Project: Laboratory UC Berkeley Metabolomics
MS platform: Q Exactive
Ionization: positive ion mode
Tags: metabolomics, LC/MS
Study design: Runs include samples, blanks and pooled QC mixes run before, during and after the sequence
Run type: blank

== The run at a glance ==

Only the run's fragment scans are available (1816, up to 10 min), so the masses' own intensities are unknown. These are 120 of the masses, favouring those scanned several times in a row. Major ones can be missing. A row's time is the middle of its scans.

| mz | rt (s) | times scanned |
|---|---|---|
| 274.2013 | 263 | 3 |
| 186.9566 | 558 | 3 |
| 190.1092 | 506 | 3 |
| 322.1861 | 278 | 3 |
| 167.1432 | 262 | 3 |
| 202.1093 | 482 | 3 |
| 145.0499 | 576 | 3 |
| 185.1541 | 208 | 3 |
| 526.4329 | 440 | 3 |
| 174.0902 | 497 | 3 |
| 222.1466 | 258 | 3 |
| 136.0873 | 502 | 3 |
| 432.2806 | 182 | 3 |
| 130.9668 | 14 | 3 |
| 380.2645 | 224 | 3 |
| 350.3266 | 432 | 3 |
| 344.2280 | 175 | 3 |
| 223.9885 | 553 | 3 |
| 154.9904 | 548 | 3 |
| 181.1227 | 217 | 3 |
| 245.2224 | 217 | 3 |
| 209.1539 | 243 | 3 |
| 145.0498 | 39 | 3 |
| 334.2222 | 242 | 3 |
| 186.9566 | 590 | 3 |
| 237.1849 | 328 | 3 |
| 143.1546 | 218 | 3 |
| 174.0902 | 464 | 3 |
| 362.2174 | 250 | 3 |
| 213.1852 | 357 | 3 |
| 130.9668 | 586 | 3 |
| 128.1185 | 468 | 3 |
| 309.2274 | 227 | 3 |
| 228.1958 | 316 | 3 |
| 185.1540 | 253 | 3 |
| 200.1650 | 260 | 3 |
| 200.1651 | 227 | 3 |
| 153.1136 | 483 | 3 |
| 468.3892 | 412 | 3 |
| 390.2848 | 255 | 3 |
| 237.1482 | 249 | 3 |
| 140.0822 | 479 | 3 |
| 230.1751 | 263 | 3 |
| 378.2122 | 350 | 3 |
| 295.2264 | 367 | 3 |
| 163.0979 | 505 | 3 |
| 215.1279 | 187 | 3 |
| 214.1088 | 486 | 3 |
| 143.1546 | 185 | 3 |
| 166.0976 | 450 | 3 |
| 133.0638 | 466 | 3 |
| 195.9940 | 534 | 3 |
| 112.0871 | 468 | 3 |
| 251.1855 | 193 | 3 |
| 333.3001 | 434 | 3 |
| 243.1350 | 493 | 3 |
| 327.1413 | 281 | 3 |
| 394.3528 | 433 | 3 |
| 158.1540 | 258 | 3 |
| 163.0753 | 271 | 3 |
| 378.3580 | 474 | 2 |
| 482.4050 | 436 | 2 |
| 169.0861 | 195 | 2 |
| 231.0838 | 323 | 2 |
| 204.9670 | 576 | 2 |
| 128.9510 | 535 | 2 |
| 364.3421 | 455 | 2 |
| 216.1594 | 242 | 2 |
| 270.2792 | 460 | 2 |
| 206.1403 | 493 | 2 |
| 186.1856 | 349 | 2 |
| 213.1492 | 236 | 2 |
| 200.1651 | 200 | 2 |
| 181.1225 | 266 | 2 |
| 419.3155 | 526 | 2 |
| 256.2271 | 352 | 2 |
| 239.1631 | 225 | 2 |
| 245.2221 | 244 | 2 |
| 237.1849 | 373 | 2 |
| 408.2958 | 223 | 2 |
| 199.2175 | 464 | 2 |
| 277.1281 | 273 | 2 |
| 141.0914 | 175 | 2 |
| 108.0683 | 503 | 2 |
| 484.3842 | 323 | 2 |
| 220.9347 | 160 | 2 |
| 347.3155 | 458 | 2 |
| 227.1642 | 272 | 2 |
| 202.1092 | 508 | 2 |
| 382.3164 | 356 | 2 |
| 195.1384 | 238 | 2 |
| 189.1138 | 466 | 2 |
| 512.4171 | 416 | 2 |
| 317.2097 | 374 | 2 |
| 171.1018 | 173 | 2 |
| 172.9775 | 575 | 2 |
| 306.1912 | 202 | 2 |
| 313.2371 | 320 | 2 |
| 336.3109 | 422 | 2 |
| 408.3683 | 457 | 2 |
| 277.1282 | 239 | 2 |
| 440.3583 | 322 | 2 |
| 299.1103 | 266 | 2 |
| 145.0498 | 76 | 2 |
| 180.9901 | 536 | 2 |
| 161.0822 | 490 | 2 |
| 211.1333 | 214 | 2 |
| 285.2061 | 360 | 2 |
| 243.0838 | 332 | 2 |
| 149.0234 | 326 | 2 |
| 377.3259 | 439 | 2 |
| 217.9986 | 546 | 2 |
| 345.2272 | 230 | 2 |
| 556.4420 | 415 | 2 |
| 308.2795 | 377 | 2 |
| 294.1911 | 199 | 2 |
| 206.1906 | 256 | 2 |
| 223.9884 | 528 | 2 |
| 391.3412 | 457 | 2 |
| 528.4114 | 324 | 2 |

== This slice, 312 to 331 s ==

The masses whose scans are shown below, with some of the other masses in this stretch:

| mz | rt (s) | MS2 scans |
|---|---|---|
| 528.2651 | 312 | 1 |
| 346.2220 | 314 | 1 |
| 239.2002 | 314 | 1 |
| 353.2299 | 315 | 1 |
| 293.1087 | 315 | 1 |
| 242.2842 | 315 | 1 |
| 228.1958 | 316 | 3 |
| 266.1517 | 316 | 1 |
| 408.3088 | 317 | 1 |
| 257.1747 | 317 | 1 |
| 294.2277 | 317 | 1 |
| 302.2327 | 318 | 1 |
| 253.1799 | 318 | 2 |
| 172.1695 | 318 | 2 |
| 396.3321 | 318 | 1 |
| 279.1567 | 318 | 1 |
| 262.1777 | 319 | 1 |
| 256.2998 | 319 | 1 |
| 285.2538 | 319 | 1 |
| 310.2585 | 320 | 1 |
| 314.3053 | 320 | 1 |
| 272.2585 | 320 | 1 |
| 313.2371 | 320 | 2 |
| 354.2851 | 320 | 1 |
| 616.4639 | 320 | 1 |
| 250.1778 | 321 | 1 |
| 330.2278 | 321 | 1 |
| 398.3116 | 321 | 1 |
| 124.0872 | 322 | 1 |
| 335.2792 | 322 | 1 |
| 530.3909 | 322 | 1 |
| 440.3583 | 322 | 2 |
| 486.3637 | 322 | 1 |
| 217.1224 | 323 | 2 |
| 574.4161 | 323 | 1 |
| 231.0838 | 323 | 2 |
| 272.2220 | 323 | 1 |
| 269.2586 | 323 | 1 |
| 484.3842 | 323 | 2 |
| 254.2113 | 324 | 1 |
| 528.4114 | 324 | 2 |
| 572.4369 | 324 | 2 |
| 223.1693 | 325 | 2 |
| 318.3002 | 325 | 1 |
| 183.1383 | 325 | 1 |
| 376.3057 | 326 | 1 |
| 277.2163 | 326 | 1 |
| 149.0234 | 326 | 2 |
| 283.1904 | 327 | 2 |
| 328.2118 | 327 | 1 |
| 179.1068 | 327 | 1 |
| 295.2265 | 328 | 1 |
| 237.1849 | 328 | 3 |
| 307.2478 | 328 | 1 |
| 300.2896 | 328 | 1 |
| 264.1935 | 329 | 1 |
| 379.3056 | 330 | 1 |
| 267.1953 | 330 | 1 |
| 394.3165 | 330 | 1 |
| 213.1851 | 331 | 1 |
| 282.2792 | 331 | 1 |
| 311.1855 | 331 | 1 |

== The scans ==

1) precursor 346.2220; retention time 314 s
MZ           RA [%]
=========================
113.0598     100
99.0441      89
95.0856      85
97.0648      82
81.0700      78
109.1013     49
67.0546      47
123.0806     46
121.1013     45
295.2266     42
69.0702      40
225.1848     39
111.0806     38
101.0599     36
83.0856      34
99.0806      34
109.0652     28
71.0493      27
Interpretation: Likely formula C17H28O6 ([M+NH4]+, ion C17H32NO6+).
Peaks:
m/z 67.0546 C5H7+
m/z 69.0702 C5H9+
m/z 71.0493 C4H7O+
m/z 81.0700 C6H9+
m/z 83.0856 C6H11+
m/z 95.0856 C7H11+
m/z 97.0648 C6H9O+
m/z 99.0441 C5H7O2+
m/z 99.0806 C6H11O+
m/z 101.0599 C5H9O2+
m/z 109.0652 C7H9O+
m/z 109.1013 C8H13+
m/z 111.0806 C7H11O+
m/z 113.0598 C6H9O2+
m/z 121.1013 C9H13+
m/z 123.0806 C8H11O+
m/z 225.1848 C14H25O2+ loss of C3H7NO4

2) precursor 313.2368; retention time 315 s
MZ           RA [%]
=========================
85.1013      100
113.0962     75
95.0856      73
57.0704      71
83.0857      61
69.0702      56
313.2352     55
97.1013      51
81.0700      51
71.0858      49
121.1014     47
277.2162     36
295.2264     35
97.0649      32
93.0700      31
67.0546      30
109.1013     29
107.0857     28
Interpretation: Neutral losses: H2O to 295.2264, 2 H2O to 277.2162. Small ions: 121.1014 C9H13+, 113.0962 C7H13O+, 109.1013 C8H13+, 107.0857 C8H11+, 97.1013 C7H13+, 97.0649 C6H9O+, 95.0856 C7H11+, 93.0700 C7H9+, 85.1013 C6H13+, 83.0857 C6H11+, 81.0700 C6H9+, 71.0858 C5H11+, 69.0702 C5H9+, 67.0546 C5H7+, 57.0704 C4H9+. No formula scored well. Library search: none.

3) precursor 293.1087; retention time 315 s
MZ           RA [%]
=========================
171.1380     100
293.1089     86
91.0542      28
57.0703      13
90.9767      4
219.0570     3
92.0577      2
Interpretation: Small ions: 91.0542 C7H7+, 57.0703 C4H9+. No formula scored well. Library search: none.

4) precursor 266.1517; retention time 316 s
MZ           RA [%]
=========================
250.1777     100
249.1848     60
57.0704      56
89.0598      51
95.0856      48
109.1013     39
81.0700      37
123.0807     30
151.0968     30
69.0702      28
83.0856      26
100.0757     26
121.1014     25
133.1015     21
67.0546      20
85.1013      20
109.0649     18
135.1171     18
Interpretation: The ion is C13H25KNO2+. Class: Fatty Acyls. Another ion of the same compound would help confirm this.
Peaks:
m/z 57.0704 C4H9+
m/z 67.0546 C5H7+ loss of C8H18KNO2
m/z 69.0702 C5H9+ loss of C8H16KNO2
m/z 81.0700 C6H9+ loss of C7H16KNO2
m/z 83.0856 C6H11+ loss of C7H14KNO2
m/z 85.1013 C6H13+ loss of C7H12KNO2
m/z 95.0856 C7H11+ loss of C6H14KNO2
m/z 100.0757 C5H10NO+ loss of C8H15KO
m/z 109.0649 C7H9O+
m/z 109.1013 C8H13+ loss of C5H12KNO2
m/z 121.1014 C9H13+
m/z 123.0807 C8H11O+
m/z 133.1015 C10H13+
m/z 135.1171 C10H15+

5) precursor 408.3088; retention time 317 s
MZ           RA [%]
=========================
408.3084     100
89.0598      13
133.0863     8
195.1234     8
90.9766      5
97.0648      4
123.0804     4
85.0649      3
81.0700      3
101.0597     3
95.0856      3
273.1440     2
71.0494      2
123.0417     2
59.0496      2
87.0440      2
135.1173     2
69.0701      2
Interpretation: Small ions: 135.1173 C10H15+, 133.0863 C6H13O3+, 123.0804 C8H11O+, 101.0597 C5H9O2+, 97.0648 C6H9O+, 95.0856 C7H11+, 89.0598 C4H9O2+, 87.0440 C4H7O2+, 85.0649 C5H9O+, 81.0700 C6H9+, 71.0494 C4H7O+, 69.0701 C5H9+, 59.0496 C3H7O+. No formula scored well. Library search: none.

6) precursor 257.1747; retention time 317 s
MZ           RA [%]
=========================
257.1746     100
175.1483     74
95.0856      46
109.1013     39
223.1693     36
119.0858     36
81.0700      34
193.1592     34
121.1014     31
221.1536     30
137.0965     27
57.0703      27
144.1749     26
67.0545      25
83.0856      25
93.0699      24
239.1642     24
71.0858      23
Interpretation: Likely the lipid FA 14:2;O2 (C14H24O4, [M+H]+).
Peaks:
m/z 57.0703 C4H9+
m/z 67.0545 C5H7+ loss of C9H18O4
m/z 71.0858 C5H11+ loss of C9H14O4
m/z 81.0700 C6H9+ loss of C8H16O4
m/z 83.0856 C6H11+ loss of C8H14O4
m/z 93.0699 C7H9+ loss of C7H16O4
m/z 95.0856 C7H11+ loss of C7H14O4
m/z 109.1013 C8H13+ loss of C6H12O4
m/z 119.0858 C9H11+
m/z 121.1014 C9H13+ loss of C5H12O4
m/z 137.0965 C9H13O+ loss of C5H12O3
m/z 175.1483 C13H19+
m/z 193.1592 C13H21O+ loss of CH2O2 + H2O
m/z 221.1536 C14H21O2+ loss of 2 H2O
m/z 239.1642 C14H23O3+ loss of H2O
m/z 257.1746 C14H25O4+ precursor

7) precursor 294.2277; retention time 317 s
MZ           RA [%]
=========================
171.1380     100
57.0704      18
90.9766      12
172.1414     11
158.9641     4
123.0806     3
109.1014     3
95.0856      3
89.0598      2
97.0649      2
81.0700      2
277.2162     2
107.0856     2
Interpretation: Likely formula C14H28O5 ([M+NH4]+, ion C14H32NO5+). Much of the strong signal is not assigned to this ion.

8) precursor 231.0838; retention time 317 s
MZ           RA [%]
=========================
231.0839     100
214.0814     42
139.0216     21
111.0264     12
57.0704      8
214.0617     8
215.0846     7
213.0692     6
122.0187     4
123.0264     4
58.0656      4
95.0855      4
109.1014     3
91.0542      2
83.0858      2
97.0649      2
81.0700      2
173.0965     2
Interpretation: Tentative composition C14H15OS+.
Peaks:
m/z 57.0704 C4H9+ loss of C10H6OS
m/z 81.0700 C6H9+ loss of C8H6OS
m/z 83.0858 C6H11+ loss of C8H4OS
m/z 91.0542 C7H7+ loss of C7H8OS
m/z 95.0855 C7H11+ loss of C7H4OS
m/z 97.0649 C6H9O+ loss of C8H6S
m/z 111.0264 C6H7S+ loss of C8H8O
m/z 122.0187 C7H6S+•
m/z 123.0264 C7H7S+ loss of C7H8O
m/z 139.0216 C7H7OS+ loss of C7H8
m/z 173.0965 C12H13O+ loss of C2H2S
m/z 214.0814 C14H14S+•
m/z 231.0839 C14H15OS+ precursor
Chance of each structure for C14H14OS [M+H]+:
1-methyl-4-(4-methylphenyl)sulfinylbenzene, Cc1ccc(S(=O)c2ccc(C)cc2)cc1 20%
not listed 80%

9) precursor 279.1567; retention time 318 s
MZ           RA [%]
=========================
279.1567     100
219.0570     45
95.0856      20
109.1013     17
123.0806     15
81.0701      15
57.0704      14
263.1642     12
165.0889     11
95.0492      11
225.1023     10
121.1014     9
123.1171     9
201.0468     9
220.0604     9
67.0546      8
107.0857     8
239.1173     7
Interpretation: Comes out with scan 6, and the two masses fit one molecule, C14H24O4, as [M+H]+ there and [M+Na]+ here. That would make the ion C14H24NaO4+.
Peaks:
m/z 57.0704 C4H9+
m/z 67.0546 C5H7+
m/z 81.0701 C6H9+ loss of C8H15NaO4
m/z 95.0492 C6H7O+ loss of C8H17NaO3
m/z 95.0856 C7H11+ loss of C7H13NaO4
m/z 107.0857 C8H11+ loss of C6H13NaO4
m/z 109.1013 C8H13+ loss of C6H11NaO4
m/z 121.1014 C9H13+ loss of C5H11NaO4
m/z 123.0806 C8H11O+ loss of C6H13NaO3
m/z 123.1171 C9H15+ loss of C5H9NaO4
m/z 165.0889 C8H14NaO2+ loss of C6H10O2
m/z 279.1567 C14H24NaO4+ precursor

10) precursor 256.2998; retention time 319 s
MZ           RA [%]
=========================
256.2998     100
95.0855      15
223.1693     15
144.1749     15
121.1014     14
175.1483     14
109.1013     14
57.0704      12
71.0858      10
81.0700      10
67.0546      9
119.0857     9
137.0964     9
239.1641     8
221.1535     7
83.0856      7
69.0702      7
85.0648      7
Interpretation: Tentative composition C17H38N+.

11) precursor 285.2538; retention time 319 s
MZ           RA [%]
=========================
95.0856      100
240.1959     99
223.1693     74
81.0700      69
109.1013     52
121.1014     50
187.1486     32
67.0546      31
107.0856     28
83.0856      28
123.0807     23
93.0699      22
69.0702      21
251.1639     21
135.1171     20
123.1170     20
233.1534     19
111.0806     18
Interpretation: Tentative composition C16H33N2O2+. This spectrum alone may not be enough to confirm it.
Peaks:
m/z 67.0546 C5H7+
m/z 69.0702 C5H9+
m/z 81.0700 C6H9+
m/z 83.0856 C6H11+
m/z 93.0699 C7H9+
m/z 95.0856 C7H11+ loss of C9H22N2O2
m/z 107.0856 C8H11+
m/z 109.1013 C8H13+ loss of C8H20N2O2
m/z 111.0806 C7H11O+ loss of C9H22N2O
m/z 121.1014 C9H13+
m/z 123.0807 C8H11O+
m/z 123.1170 C9H15+ loss of C7H18N2O2
m/z 135.1171 C10H15+
m/z 240.1959 C14H26NO2+ loss of C2H7N

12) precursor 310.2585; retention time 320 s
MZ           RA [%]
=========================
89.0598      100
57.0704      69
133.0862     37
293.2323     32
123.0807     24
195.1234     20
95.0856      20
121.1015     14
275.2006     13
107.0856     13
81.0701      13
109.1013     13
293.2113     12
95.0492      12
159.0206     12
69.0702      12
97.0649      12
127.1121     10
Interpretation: Likely formula C15H32O5 ([M+NH4]+, ion C15H36NO5+). Class: Organooxygen compounds.
Peaks:
m/z 57.0704 C4H9+
m/z 69.0702 C5H9+
m/z 81.0701 C6H9+
m/z 89.0598 C4H9O2+
m/z 95.0492 C6H7O+
m/z 95.0856 C7H11+
m/z 97.0649 C6H9O+
m/z 107.0856 C8H11+
m/z 109.1013 C8H13+
m/z 121.1015 C9H13+
m/z 123.0807 C8H11O+
m/z 127.1121 C8H15O+
m/z 133.0862 C6H13O3+
m/z 195.1234 C8H19O5+ loss of C7H17N
m/z 293.2323 C15H33O5+ loss of NH3
Chance of each structure for C15H32O5 [M+NH4]+:
2-[2-[2-(2-heptoxyethoxy)ethoxy]ethoxy]ethanol, CCCCCCCOCCOCCOCCOCCO 18%
not listed 82%

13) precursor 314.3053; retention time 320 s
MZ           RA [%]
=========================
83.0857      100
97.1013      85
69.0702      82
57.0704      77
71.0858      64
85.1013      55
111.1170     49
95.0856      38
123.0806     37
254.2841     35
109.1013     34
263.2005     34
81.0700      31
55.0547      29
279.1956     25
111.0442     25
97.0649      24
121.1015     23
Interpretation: The ion is C19H40NO2+.
Peaks:
m/z 55.0547 C4H7+
m/z 57.0704 C4H9+
m/z 69.0702 C5H9+
m/z 71.0858 C5H11+
m/z 81.0700 C6H9+
m/z 83.0857 C6H11+
m/z 85.1013 C6H13+
m/z 95.0856 C7H11+
m/z 97.0649 C6H9O+
m/z 97.1013 C7H13+
m/z 109.1013 C8H13+
m/z 111.1170 C8H15+
m/z 121.1015 C9H13+
m/z 123.0806 C8H11O+
m/z 254.2841 C17H36N+ loss of C2H4O2

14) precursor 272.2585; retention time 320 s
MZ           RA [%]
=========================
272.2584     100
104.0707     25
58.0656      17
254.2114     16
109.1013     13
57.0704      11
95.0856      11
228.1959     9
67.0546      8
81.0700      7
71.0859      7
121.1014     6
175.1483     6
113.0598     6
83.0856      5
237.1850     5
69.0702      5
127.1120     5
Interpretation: The ion is C16H34NO2+.
Peaks:
m/z 57.0704 C4H9+
m/z 58.0656 C3H8N+
m/z 67.0546 C5H7+
m/z 69.0702 C5H9+
m/z 71.0859 C5H11+
m/z 81.0700 C6H9+
m/z 83.0856 C6H11+ loss of C10H23NO2
m/z 95.0856 C7H11+
m/z 104.0707 C4H10NO2+ loss of C12H24
m/z 109.1013 C8H13+
m/z 113.0598 C6H9O2+
m/z 121.1014 C9H13+
m/z 127.1120 C8H15O+ loss of C8H19NO
m/z 228.1959 C13H26NO2+ loss of C3H8
m/z 272.2584 C16H34NO2+ precursor

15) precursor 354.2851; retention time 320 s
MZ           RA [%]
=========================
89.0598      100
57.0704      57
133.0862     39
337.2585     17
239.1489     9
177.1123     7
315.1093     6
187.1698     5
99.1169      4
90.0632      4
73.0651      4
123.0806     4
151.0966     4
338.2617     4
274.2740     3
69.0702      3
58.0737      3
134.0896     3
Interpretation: Likely formula C17H36O6 ([M+NH4]+, ion C17H40NO6+). Class: Organooxygen compounds.
Peaks:
m/z 57.0704 C4H9+
m/z 73.0651 C4H9O+
m/z 89.0598 C4H9O2+
m/z 99.1169 C7H15+
m/z 133.0862 C6H13O3+
m/z 177.1123 C8H17O4+
m/z 187.1698 C11H23O2+
m/z 239.1489 C10H23O6+ loss of C7H17N
m/z 337.2585 C17H37O6+ loss of NH3
Chance of each structure for C17H36O6 [M+NH4]+:
2-[2-[2-[2-(2-heptoxyethoxy)ethoxy]ethoxy]ethoxy]ethanol, CCCCCCCOCCOCCOCCOCCOCCO 17%
CCC(C)CCCOCCOCCOCCOCCOCCO 6%
CC(C)CCCCOCCOCCOCCOCCOCCO 5%
not listed 72%

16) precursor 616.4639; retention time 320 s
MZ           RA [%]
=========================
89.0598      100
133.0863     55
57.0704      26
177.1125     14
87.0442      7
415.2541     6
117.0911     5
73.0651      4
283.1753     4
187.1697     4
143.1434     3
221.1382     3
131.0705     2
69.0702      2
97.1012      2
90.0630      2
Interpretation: Tentatively CCCCCCCCCCOCCOCCOCCOCCOCCOCCOCCOCCOCCOCCO or a related isomer (C30H62O11, [M+NH4]+). Class: Organooxygen compounds.
Peaks:
m/z 57.0704 C4H9+
m/z 73.0651 C4H9O+
m/z 87.0442 C4H7O2+
m/z 89.0598 C4H9O2+
m/z 117.0911 C6H13O2+
m/z 133.0863 C6H13O3+
m/z 177.1125 C8H17O4+
m/z 415.2541 C18H39O10+
Chance of each structure for C30H62O11 [M+NH4]+:
CCCCCCCCCCOCCOCCOCCOCCOCCOCCOCCOCCOCCOCCO 35%
not listed 65%

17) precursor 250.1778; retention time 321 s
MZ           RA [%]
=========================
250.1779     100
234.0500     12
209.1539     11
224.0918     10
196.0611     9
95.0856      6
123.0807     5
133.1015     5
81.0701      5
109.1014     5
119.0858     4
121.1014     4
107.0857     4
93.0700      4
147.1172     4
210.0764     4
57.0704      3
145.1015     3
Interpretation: The ion is C13H25NNaO2+. Class: Fatty Acyls. Another ion of the same compound would help confirm this.
Peaks:
m/z 57.0704 C4H9+ loss of C9H16NNaO2
m/z 81.0701 C6H9+ loss of C7H16NNaO2
m/z 93.0700 C7H9+
m/z 95.0856 C7H11+ loss of C6H14NNaO2
m/z 107.0857 C8H11+
m/z 109.1014 C8H13+ loss of C5H12NNaO2
m/z 119.0858 C9H11+
m/z 121.1014 C9H13+
m/z 123.0807 C8H11O+
m/z 133.1015 C10H13+
m/z 145.1015 C11H13+
m/z 147.1172 C11H15+
m/z 209.1539 C13H21O2+
m/z 250.1779 C13H25NNaO2+ precursor

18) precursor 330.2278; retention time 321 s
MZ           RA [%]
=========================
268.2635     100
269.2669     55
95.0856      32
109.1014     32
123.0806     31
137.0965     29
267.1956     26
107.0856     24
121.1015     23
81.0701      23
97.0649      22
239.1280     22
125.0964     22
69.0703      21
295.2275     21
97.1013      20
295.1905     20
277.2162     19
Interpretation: Tentative composition C17H32NO5+.
Peaks:
m/z 69.0703 C5H9+
m/z 81.0701 C6H9+
m/z 95.0856 C7H11+
m/z 97.0649 C6H9O+
m/z 97.1013 C7H13+
m/z 107.0856 C8H11+
m/z 109.1014 C8H13+
m/z 121.1015 C9H13+
m/z 123.0806 C8H11O+
m/z 125.0964 C8H13O+
m/z 137.0965 C9H13O+ loss of C8H19NO4
m/z 267.1956 C16H27O3+ loss of CH5NO2
m/z 295.1905 C17H27O4+ loss of H2O + NH3

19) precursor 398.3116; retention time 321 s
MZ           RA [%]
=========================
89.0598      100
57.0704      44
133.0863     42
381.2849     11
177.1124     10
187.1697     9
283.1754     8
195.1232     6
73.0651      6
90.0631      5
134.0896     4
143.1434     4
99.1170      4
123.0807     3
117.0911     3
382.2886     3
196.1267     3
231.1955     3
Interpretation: Likely formula C19H40O7 ([M+NH4]+, ion C19H44NO7+). Class: Organooxygen compounds.
Peaks:
m/z 57.0704 C4H9+
m/z 73.0651 C4H9O+
m/z 89.0598 C4H9O2+
m/z 133.0863 C6H13O3+
m/z 177.1124 C8H17O4+
m/z 187.1697 C11H23O2+
m/z 195.1232 C8H19O5+
m/z 283.1754 C12H27O7+ loss of C7H17N
m/z 381.2849 C19H41O7+ loss of NH3
Chance of each structure for C19H40O7 [M+NH4]+:
CCCCCCCOCCOCCOCCOCCOCCOCCO 35%
not listed 65%

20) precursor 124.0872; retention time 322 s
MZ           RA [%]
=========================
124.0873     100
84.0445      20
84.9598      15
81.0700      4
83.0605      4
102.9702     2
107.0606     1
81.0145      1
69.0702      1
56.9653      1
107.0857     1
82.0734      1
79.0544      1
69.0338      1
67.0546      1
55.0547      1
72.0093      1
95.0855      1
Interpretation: Tentative composition C6H10N3+.

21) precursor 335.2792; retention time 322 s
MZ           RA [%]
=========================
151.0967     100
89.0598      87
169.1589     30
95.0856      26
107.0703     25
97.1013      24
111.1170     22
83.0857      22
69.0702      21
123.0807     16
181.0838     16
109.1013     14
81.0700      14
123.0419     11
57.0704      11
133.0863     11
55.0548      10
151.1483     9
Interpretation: Likely formula C18H38O5 ([M+H]+, ion C18H39O5+).
Peaks:
m/z 55.0548 C4H7+
m/z 57.0704 C4H9+
m/z 69.0702 C5H9+
m/z 81.0700 C6H9+
m/z 83.0857 C6H11+
m/z 95.0856 C7H11+
m/z 97.1013 C7H13+
m/z 107.0703 C4H11O3+
m/z 109.1013 C8H13+
m/z 111.1170 C8H15+
m/z 123.0807 C8H11O+
m/z 151.0967 C6H15O4+ loss of C12H24O
m/z 151.1483 C11H19+
m/z 169.1589 C11H21O+
Chance of each structure for C18H38O5 [M+H]+:
12-[2-[2-(2-hydroxyethoxy)ethoxy]ethoxy]dodecan-1-ol, OCCCCCCCCCCCCOCCOCCOCCO 8%
1-[2-[2-(2-hydroxyethoxy)ethoxy]ethoxy]dodecan-2-ol, CCCCCCCCCCC(O)COCCOCCOCCO 7%
CCCCCCCCCCCC(O)OCCOCCOCCO (in silico) 3%
not listed 82%

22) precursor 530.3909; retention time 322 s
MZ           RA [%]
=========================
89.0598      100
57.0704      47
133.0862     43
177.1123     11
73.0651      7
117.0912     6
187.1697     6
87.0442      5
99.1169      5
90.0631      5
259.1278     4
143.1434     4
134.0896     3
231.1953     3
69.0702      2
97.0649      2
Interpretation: Tentatively CCCCCCCOCCOCCOCCOCCOCCOCCOCCOCCOCCO (C25H52O10, [M+NH4]+). Class: Organooxygen compounds.
Peaks:
m/z 57.0704 C4H9+
m/z 73.0651 C4H9O+
m/z 87.0442 C4H7O2+
m/z 89.0598 C4H9O2+
m/z 99.1169 C7H15+
m/z 117.0912 C6H13O2+
m/z 133.0862 C6H13O3+
m/z 177.1123 C8H17O4+
m/z 187.1697 C11H23O2+
Chance of each structure for C25H52O10 [M+NH4]+:
CCCCCCCOCCOCCOCCOCCOCCOCCOCCOCCOCCO 64%
not listed 36%

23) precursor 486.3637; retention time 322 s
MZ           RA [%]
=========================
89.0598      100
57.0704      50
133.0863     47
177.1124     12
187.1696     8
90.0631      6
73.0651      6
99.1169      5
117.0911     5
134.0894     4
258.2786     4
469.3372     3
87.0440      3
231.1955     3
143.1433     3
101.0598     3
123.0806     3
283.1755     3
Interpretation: Tentatively CCCCCCCOCCOCCOCCOCCOCCOCCOCCOCCO (C23H48O9, [M+NH4]+). Class: Organooxygen compounds.
Peaks:
m/z 57.0704 C4H9+
m/z 73.0651 C4H9O+
m/z 89.0598 C4H9O2+
m/z 99.1169 C7H15+
m/z 117.0911 C6H13O2+
m/z 133.0863 C6H13O3+
m/z 177.1124 C8H17O4+
m/z 187.1696 C11H23O2+
Chance of each structure for C23H48O9 [M+NH4]+:
CCCCCCCOCCOCCOCCOCCOCCOCCOCCOCCO 52%
CCC(C)CCCOCCOCCOCCOCCOCCOCCOCCOCCO 3%
not listed 45%

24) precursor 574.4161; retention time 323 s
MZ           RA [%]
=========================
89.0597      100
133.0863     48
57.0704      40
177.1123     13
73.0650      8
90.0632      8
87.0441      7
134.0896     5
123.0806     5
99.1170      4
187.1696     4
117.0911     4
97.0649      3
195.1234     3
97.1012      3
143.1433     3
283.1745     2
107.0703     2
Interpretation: Tentatively CCCCCCCOCCOCCOCCOCCOCCOCCOCCOCCOCCOCCO (C27H56O11, [M+NH4]+). Class: Organooxygen compounds.
Peaks:
m/z 57.0704 C4H9+
m/z 73.0650 C4H9O+
m/z 87.0441 C4H7O2+
m/z 89.0597 C4H9O2+
m/z 99.1170 C7H15+
m/z 123.0806 C8H11O+
m/z 133.0863 C6H13O3+
m/z 177.1123 C8H17O4+
Chance of each structure for C27H56O11 [M+NH4]+:
CCCCCCCOCCOCCOCCOCCOCCOCCOCCOCCOCCOCCO 63%
not listed 37%

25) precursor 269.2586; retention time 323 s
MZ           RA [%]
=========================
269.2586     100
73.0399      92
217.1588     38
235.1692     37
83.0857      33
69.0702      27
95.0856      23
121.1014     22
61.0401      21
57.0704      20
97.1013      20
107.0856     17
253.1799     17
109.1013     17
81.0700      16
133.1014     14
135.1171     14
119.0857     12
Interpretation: Likely formula C16H32N2O ([M+H]+, ion C16H33N2O+).
Peaks:
m/z 57.0704 C4H9+
m/z 69.0702 C5H9+
m/z 73.0399 C2H5N2O+ loss of C14H28
m/z 81.0700 C6H9+ loss of C10H24N2O
m/z 83.0857 C6H11+ loss of C10H22N2O
m/z 95.0856 C7H11+ loss of C9H22N2O
m/z 97.1013 C7H13+ loss of C9H20N2O
m/z 107.0856 C8H11+
m/z 109.1013 C8H13+ loss of C8H20N2O
m/z 119.0857 C9H11+
m/z 121.1014 C9H13+
m/z 133.1014 C10H13+
m/z 135.1171 C10H15+
m/z 269.2586 C16H33N2O+ precursor

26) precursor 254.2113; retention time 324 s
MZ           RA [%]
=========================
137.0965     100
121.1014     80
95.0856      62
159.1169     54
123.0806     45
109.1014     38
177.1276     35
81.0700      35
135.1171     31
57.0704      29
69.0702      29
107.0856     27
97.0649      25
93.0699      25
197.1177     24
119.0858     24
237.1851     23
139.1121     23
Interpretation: The ion is C15H28NO2+.
Peaks:
m/z 57.0704 C4H9+ loss of C11H19NO2
m/z 69.0702 C5H9+ loss of C10H19NO2
m/z 81.0700 C6H9+ loss of C9H19NO2
m/z 93.0699 C7H9+ loss of C8H19NO2
m/z 95.0856 C7H11+ loss of C8H17NO2
m/z 97.0649 C6H9O+ loss of C9H19NO
m/z 107.0856 C8H11+ loss of C7H17NO2
m/z 109.1014 C8H13+ loss of C7H15NO2
m/z 119.0858 C9H11+
m/z 121.1014 C9H13+ loss of C6H15NO2
m/z 123.0806 C8H11O+ loss of C7H17NO
m/z 135.1171 C10H15+ loss of C5H13NO2
m/z 137.0965 C9H13O+ loss of C6H15NO
m/z 139.1121 C9H15O+ loss of C6H13NO
m/z 159.1169 C12H15+
m/z 177.1276 C12H17O+
m/z 237.1851 C15H25O2+ loss of NH3

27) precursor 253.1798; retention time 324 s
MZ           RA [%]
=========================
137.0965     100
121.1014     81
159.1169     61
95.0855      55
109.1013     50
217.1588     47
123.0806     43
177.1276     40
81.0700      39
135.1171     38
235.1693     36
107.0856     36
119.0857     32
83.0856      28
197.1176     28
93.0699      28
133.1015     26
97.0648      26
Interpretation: The ion is C15H25O3+.
Peaks:
m/z 81.0700 C6H9+ loss of C9H16O3
m/z 83.0856 C6H11+ loss of C9H14O3
m/z 93.0699 C7H9+ loss of C8H16O3
m/z 95.0855 C7H11+ loss of C8H14O3
m/z 97.0648 C6H9O+ loss of C9H16O2
m/z 107.0856 C8H11+ loss of C7H14O3
m/z 109.1013 C8H13+ loss of C7H12O3
m/z 119.0857 C9H11+ loss of C6H14O3
m/z 121.1014 C9H13+ loss of C6H12O3
m/z 123.0806 C8H11O+ loss of C7H14O2
m/z 133.1015 C10H13+ loss of C5H12O3
m/z 135.1171 C10H15+ loss of C5H10O3
m/z 137.0965 C9H13O+ loss of C6H12O2
m/z 159.1169 C12H15+
m/z 177.1276 C12H17O+ loss of C3H8O2
m/z 197.1176 C11H17O3+ loss of C4H8
m/z 217.1588 C15H21O+ loss of 2 H2O
m/z 235.1693 C15H23O2+ loss of H2O

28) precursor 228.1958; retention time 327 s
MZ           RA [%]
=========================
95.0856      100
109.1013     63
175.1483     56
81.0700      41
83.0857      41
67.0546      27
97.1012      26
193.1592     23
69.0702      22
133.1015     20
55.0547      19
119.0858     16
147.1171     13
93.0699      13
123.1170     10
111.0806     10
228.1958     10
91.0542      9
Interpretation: The ion is C13H26NO2+. Class: Fatty Acyls.
Peaks:
m/z 55.0547 C4H7+ loss of C9H19NO2
m/z 67.0546 C5H7+ loss of C8H19NO2
m/z 69.0702 C5H9+ loss of C8H17NO2
m/z 81.0700 C6H9+ loss of C7H17NO2
m/z 83.0857 C6H11+ loss of C7H15NO2
m/z 91.0542 C7H7+
m/z 93.0699 C7H9+
m/z 95.0856 C7H11+ loss of C6H15NO2
m/z 97.1012 C7H13+ loss of C6H13NO2
m/z 109.1013 C8H13+ loss of C5H13NO2
m/z 111.0806 C7H11O+ loss of C6H15NO
m/z 119.0858 C9H11+
m/z 123.1170 C9H15+ loss of C4H11NO2
m/z 133.1015 C10H13+
m/z 147.1171 C11H15+
m/z 175.1483 C13H19+ loss of 2 H2O + NH3
m/z 193.1592 C13H21O+ loss of H2O + NH3
m/z 228.1958 C13H26NO2+ precursor

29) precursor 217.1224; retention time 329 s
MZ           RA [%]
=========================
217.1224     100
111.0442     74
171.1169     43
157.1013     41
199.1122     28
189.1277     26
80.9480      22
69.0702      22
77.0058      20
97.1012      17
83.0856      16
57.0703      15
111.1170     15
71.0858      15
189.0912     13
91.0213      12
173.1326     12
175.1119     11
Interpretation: The ion is C14H17O2+.
Peaks:
m/z 57.0703 C4H9+ loss of C10H8O2
m/z 69.0702 C5H9+ loss of C9H8O2
m/z 71.0858 C5H11+ loss of C9H6O2
m/z 83.0856 C6H11+ loss of C8H6O2
m/z 97.1012 C7H13+ loss of C7H4O2
m/z 111.0442 C6H7O2+ loss of C8H10
m/z 157.1013 C12H13+ loss of C2H4O2
m/z 171.1169 C13H15+ loss of CH2O2
m/z 173.1326 C13H17+ loss of CO2
m/z 175.1119 C12H15O+ loss of C2H2O
m/z 189.0912 C12H13O2+ loss of C2H4
m/z 189.1277 C13H17O+ loss of CO
m/z 199.1122 C14H15O+ loss of H2O
m/z 217.1224 C14H17O2+ precursor

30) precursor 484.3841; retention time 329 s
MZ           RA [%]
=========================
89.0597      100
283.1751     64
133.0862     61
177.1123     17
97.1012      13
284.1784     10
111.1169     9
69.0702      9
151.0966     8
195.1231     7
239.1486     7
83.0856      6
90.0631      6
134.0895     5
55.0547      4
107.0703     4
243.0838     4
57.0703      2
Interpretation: Likely formula C24H50O8 ([M+NH4]+, ion C24H54NO8+).
Peaks:
m/z 69.0702 C5H9+
m/z 83.0856 C6H11+
m/z 89.0597 C4H9O2+
m/z 97.1012 C7H13+
m/z 111.1169 C8H15+
m/z 133.0862 C6H13O3+
m/z 151.0966 C6H15O4+
m/z 177.1123 C8H17O4+
m/z 195.1231 C8H19O5+
m/z 239.1486 C10H23O6+
m/z 283.1751 C12H27O7+
Chance of each structure for C24H50O8 [M+NH4]+:
OCCCCCCCCCCCCOCCOCCOCCOCCOCCOCCO 26%
CCCCCCCCCCC(O)COCCOCCOCCOCCOCCOCCO 6%
not listed 68%

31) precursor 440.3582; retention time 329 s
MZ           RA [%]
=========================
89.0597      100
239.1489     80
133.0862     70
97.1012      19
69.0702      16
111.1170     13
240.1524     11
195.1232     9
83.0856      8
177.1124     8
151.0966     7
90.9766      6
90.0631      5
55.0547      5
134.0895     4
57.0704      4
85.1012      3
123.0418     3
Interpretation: Likely formula C22H46O7 ([M+NH4]+, ion C22H50NO7+).
Peaks:
m/z 55.0547 C4H7+
m/z 69.0702 C5H9+
m/z 83.0856 C6H11+
m/z 89.0597 C4H9O2+
m/z 97.1012 C7H13+
m/z 111.1170 C8H15+
m/z 133.0862 C6H13O3+
m/z 151.0966 C6H15O4+
m/z 177.1124 C8H17O4+
m/z 195.1232 C8H19O5+
m/z 239.1489 C10H23O6+
Chance of each structure for C22H46O7 [M+NH4]+:
OCCCCCCCCCCCCOCCOCCOCCOCCOCCO 21%
CCCCCCCCCCC(O)COCCOCCOCCOCCOCCO 5%
not listed 74%

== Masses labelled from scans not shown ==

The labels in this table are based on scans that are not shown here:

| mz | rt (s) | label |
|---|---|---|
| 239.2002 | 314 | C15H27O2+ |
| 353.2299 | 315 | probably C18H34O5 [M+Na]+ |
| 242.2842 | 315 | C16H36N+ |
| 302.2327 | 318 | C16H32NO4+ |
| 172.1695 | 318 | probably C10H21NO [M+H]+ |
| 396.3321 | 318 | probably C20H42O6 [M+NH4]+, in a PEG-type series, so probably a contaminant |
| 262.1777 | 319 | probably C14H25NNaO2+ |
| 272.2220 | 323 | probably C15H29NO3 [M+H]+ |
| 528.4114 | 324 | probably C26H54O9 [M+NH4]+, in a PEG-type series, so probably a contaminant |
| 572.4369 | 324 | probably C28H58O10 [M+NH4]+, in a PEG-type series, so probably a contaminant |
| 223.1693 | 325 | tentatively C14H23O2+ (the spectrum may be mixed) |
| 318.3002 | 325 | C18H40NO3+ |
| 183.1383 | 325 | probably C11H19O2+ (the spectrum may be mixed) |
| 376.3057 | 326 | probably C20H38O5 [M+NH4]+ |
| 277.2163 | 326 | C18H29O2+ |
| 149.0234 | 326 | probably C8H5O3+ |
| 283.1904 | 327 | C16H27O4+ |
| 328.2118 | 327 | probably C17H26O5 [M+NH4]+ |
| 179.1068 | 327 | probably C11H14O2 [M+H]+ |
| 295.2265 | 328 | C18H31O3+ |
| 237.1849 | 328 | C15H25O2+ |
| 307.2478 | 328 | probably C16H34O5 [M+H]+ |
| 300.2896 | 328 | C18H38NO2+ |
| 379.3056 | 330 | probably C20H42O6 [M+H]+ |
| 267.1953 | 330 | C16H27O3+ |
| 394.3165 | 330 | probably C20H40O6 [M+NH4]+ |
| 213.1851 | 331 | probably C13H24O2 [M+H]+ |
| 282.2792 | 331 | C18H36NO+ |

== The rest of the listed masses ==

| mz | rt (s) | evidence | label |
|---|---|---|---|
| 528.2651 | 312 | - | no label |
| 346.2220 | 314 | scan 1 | probably C17H28O6 [M+NH4]+ |
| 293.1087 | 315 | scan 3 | no label |
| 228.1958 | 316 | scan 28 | C13H26NO2+ |
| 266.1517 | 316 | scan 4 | probably C13H25KNO2+ |
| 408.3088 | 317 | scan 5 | no label |
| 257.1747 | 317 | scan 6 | likely FA 14:2;O2, C14H24O4 [M+H]+ |
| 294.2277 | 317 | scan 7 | probably C14H28O5 [M+NH4]+ (the spectrum may be mixed) |
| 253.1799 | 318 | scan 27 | C15H25O3+ |
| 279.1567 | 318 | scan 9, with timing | probably [M+Na]+ of the molecule that gives 257.1747 (likely FA 14:2;O2) |
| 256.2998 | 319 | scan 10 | tentatively C17H38N+ |
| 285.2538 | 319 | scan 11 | tentatively C16H33N2O2+ |
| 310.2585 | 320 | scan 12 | probably C15H32O5 [M+NH4]+ |
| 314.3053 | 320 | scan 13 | C19H40NO2+ |
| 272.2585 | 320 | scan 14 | C16H34NO2+ |
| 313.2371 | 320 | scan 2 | no label |
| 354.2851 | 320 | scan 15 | probably C17H36O6 [M+NH4]+ |
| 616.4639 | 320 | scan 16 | tentatively CCCCCCCCCCOCCOCCOCCOCCOCCOCCOCCOCCOCCOCCO or an isomer, C30H62O11 [M+NH4]+, usually a lab contaminant |
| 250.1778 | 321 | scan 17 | probably C13H25NNaO2+ |
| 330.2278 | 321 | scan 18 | tentatively C17H32NO5+ |
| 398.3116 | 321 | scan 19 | probably C19H40O7 [M+NH4]+ |
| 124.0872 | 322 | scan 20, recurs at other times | tentatively C6H10N3+ (perhaps background, or a peak's tail) |
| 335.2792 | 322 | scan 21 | probably C18H38O5 [M+H]+ |
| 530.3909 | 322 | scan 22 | tentatively CCCCCCCOCCOCCOCCOCCOCCOCCOCCOCCOCCO, C25H52O10 [M+NH4]+, usually a lab contaminant |
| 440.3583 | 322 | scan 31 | probably C22H46O7 [M+NH4]+, in a PEG-type series, so probably a contaminant |
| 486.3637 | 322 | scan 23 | tentatively CCCCCCCOCCOCCOCCOCCOCCOCCOCCOCCO, C23H48O9 [M+NH4]+, usually a lab contaminant |
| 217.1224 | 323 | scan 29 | C14H17O2+ |
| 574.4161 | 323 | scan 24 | tentatively CCCCCCCOCCOCCOCCOCCOCCOCCOCCOCCOCCOCCO, C27H56O11 [M+NH4]+, usually a lab contaminant |
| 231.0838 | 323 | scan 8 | tentatively C14H15OS+ |
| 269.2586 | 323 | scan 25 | probably C16H32N2O [M+H]+ |
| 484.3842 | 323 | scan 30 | probably C24H50O8 [M+NH4]+, in a PEG-type series, so probably a contaminant |
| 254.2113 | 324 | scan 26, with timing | probably [M+H-H2O]+ of the molecule that gives 272.2220 (C15H29NO3) |
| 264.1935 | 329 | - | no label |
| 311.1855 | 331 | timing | probably [M+H]+ of the molecule that gives 328.2118 (C17H26O5) |

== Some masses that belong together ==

- At 317 s, 2 masses probably come from one molecule, likely FA 14:2;O2 (C14H24O4): 257.1747 [M+H]+ and 279.1567 [M+Na]+.
- At 323 s, 2 masses probably come from one molecule, C15H29NO3: 272.2220 [M+H]+ and 254.2113 [M+H-H2O]+.
- At 327 s, 2 masses probably come from one molecule, C17H26O5: 328.2118 [M+NH4]+ and 311.1855 [M+H]+.